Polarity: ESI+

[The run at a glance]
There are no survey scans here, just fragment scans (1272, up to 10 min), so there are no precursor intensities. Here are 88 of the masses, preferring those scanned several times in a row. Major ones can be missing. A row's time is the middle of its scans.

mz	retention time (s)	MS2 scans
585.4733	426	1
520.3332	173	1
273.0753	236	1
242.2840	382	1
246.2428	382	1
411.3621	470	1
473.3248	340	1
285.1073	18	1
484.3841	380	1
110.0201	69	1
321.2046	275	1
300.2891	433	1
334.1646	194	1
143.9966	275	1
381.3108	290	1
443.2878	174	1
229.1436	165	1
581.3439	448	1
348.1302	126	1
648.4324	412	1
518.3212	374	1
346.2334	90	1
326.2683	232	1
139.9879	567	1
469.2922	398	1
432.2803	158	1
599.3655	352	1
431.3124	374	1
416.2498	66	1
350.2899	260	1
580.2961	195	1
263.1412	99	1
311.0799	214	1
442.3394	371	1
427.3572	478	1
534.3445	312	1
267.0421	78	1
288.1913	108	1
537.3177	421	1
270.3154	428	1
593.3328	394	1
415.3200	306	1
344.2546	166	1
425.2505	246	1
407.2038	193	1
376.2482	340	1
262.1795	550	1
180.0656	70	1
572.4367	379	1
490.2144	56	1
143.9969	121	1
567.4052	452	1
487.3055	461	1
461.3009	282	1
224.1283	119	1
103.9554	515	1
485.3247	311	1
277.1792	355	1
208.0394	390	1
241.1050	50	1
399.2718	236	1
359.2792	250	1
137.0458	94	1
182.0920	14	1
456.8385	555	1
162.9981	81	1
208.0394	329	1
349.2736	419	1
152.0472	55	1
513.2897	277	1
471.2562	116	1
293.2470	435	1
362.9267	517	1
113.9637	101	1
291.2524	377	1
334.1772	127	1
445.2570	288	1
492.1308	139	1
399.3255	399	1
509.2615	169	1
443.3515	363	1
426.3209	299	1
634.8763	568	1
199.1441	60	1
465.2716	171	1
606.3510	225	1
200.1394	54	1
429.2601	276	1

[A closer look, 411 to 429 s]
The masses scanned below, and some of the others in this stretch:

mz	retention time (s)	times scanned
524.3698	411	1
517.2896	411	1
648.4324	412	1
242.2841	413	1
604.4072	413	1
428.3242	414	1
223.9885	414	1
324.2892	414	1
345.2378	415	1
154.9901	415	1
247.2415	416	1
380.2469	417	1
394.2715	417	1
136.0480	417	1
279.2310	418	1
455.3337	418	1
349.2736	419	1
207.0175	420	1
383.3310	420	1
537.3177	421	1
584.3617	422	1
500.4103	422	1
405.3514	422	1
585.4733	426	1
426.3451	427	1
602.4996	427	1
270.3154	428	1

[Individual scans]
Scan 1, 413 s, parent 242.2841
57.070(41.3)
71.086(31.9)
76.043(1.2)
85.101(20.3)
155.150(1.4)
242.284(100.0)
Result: The ion is C16H36N+. Class: Organonitrogen compounds.
Annotated peaks:
  242.284 precursor
  85.101 C6H13+
  71.086 C5H11+
  57.070 C4H9+

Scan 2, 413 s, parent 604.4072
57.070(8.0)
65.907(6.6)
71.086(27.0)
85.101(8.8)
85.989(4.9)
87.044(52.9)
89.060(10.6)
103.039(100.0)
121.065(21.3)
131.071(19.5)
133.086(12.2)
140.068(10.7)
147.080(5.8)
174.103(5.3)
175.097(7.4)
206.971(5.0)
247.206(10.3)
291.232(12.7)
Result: [M+NH4]+ of C31H54O10; best candidate, uncertain: CCCCCCCCCc1ccc(OCCOCCOCCOCCOCCOCCOCCOCC(=O)O)cc1. Class: Phenol ethers.
Annotated peaks:
  291.232 C19H31O2+
  247.206 C17H27O+
  175.097 C8H15O4+
  147.080 C10H11O+
  133.086 C6H13O3+
  131.071 C6H11O3+
  121.065 C8H9O+
  103.039 C4H7O3+
  89.060 C4H9O2+
  87.044 C4H7O2+
  85.101 C6H13+
  71.086 C5H11+
  57.070 C4H9+
Structure candidates for C31H54O10 [M+NH4]+, most likely first:
  50% CCCCCCCCCc1ccc(OCCOCCOCCOCCOCCOCCOCCOCC(=O)O)cc1
  7% CCC(C)CCC(CC)c1ccc(OCCOCCOCCOCCOCCOCCOCCOCC(=O)O)cc1
  43% something else

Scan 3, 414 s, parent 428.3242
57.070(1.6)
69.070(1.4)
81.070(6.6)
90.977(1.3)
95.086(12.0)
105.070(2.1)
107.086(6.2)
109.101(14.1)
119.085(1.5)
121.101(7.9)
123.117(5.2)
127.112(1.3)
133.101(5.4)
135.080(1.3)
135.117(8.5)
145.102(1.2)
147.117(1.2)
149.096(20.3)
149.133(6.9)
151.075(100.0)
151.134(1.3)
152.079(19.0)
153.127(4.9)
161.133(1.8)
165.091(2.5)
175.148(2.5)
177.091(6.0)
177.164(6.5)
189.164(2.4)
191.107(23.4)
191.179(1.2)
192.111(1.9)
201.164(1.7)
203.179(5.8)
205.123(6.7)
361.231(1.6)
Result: The ion is C28H43O3+. Class: Prenol lipids. The selected precursor is its M+1 isotope peak.

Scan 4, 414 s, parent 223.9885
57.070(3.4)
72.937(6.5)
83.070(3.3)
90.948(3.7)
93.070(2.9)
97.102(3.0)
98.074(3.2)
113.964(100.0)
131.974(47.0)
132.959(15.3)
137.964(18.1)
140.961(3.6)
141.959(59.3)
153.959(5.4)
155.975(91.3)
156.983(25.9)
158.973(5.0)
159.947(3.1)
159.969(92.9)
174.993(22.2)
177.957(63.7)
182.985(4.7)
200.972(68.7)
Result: Likely inorganic or metal-containing ion.

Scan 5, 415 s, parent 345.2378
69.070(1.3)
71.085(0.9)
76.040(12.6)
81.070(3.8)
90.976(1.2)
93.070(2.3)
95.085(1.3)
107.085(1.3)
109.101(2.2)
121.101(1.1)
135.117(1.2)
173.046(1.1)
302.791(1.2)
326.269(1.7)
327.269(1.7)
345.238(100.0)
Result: Formula candidates: C17H33N2O5+ 0.69. The first would be C17H32N2O5 as [M+H]+. If C17H33N2O5+: fragments: 135.117 C10H15+, 121.101 C9H13+, 109.101 C8H13+, 107.085 C8H11+, 95.085 C7H11+, 93.070 C7H9+, 81.070 C6H9+, 76.040 C2H6NO2+, 71.085 C5H11+, 69.070 C5H9+.

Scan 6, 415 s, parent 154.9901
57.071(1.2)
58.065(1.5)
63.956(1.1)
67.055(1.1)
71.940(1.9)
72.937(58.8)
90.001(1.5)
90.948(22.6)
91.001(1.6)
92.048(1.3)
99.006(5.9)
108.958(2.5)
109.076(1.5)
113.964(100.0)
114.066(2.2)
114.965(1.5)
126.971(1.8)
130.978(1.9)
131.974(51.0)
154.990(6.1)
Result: Likely inorganic or metal-containing ion.

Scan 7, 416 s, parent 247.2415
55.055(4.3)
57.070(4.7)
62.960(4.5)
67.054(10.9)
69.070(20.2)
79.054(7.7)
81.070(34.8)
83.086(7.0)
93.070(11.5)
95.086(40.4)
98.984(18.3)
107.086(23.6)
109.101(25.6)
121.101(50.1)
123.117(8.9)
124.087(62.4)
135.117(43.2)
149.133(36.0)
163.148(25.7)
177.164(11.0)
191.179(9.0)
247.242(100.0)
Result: The ion is C18H31+.
Annotated peaks:
  247.242 precursor
  191.179 C14H23+ (C4H8 lost)
  177.164 C13H21+ (C5H10 lost)
  163.148 C12H19+ (C6H12 lost)
  149.133 C11H17+ (C7H14 lost)
  135.117 C10H15+
  123.117 C9H15+
  121.101 C9H13+
  109.101 C8H13+
  107.086 C8H11+
  95.086 C7H11+
  93.070 C7H9+
  83.086 C6H11+
  81.070 C6H9+
  79.054 C6H7+
  69.070 C5H9+
  67.054 C5H7+
  57.070 C4H9+
  55.055 C4H7+

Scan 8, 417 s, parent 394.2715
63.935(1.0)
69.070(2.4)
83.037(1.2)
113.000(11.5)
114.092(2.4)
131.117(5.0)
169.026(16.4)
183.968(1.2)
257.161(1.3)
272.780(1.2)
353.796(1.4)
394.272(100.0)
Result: Best ion formula, uncertain: C19H41NO5P+. A better scan would help confirm this.
Annotated peaks:
  394.272 precursor
  169.026 C4H10O5P+
  114.092 C6H12NO+
  113.000 CH6O4P+
  69.070 C5H9+
Structure candidates for C19H40NO5P [M+H]+, most likely first:
  11% hexadecyl methyl 2-nitrosoethyl phosphate, CCCCCCCCCCCCCCCCOP(=O)(OC)OCCN=O
  4% CCCCCCCCCCCCCCC1OP(=O)(OC)OC1C(N)CO
  85% something else

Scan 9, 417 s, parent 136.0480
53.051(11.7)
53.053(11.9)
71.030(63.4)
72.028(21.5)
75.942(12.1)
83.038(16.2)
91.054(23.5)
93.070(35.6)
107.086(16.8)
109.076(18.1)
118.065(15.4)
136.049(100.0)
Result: Not annotated.

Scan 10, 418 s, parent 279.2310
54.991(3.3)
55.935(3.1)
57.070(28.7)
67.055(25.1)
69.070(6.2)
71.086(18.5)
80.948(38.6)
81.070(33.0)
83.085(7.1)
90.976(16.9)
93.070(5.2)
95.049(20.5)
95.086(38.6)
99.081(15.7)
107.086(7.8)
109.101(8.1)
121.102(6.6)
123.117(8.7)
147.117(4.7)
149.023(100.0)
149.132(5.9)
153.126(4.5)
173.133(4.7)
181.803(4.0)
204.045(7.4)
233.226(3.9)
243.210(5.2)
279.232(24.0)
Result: Best ion formula, uncertain: C18H31O2+.
Annotated peaks:
  279.232 precursor
  243.210 C18H27+ (2 H2O lost)
  149.132 C11H17+
  147.117 C11H15+
  123.117 C9H15+
  121.102 C9H13+
  109.101 C8H13+
  107.086 C8H11+
  99.081 C6H11O+
  95.086 C7H11+
  95.049 C6H7O+
  93.070 C7H9+
  83.085 C6H11+
  81.070 C6H9+
  71.086 C5H11+
  69.070 C5H9+
  67.055 C5H7+
  57.070 C4H9+

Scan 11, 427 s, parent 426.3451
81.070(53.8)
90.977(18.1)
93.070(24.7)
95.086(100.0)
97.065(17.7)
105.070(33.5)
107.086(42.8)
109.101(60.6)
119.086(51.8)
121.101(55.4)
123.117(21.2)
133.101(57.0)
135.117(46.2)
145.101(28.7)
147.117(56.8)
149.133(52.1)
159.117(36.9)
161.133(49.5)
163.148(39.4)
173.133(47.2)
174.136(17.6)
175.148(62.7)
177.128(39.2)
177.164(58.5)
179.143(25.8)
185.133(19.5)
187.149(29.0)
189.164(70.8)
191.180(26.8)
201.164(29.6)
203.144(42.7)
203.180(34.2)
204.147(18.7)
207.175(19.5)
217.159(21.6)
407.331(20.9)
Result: Best ion formula, uncertain: C29H45O2+. The selected precursor is its M+1 isotope peak.

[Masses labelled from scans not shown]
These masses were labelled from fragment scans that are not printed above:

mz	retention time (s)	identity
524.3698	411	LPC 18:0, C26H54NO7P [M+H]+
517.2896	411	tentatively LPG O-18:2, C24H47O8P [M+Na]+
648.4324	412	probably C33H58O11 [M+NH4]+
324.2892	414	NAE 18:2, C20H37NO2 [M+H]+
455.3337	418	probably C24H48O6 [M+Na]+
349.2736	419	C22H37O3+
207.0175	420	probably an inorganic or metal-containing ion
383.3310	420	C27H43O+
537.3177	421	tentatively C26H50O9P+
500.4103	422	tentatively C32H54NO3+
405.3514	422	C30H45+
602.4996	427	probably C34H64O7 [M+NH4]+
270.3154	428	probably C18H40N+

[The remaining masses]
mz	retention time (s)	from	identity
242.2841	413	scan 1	C16H36N+
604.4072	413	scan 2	tentatively CCCCCCCCCc1ccc(OCCOCCOCCOCCOCCOCCOCCOCC(=O)O)cc1, C31H54O10 [M+NH4]+, usually a lab contaminant
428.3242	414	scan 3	perhaps an isotope peak of C28H43O3+
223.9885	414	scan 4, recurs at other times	probably an inorganic or metal-containing ion (perhaps background, or a peak's tail)
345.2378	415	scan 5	unassigned
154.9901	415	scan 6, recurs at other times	probably an inorganic or metal-containing ion (perhaps background, or a peak's tail)
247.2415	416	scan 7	C18H31+
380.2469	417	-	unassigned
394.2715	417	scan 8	tentatively C19H41NO5P+
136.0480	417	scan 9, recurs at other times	unassigned (perhaps background, or a peak's tail)
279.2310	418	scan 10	tentatively C18H31O2+
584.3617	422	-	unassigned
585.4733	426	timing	probably [M+H]+ of the molecule that gives 602.4996 (C34H64O7)
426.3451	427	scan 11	perhaps an isotope peak of C29H45O2+

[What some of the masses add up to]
- At 427 s, 2 masses probably come from one molecule, C34H64O7: 602.4996 [M+NH4]+ and 585.4733 [M+H]+.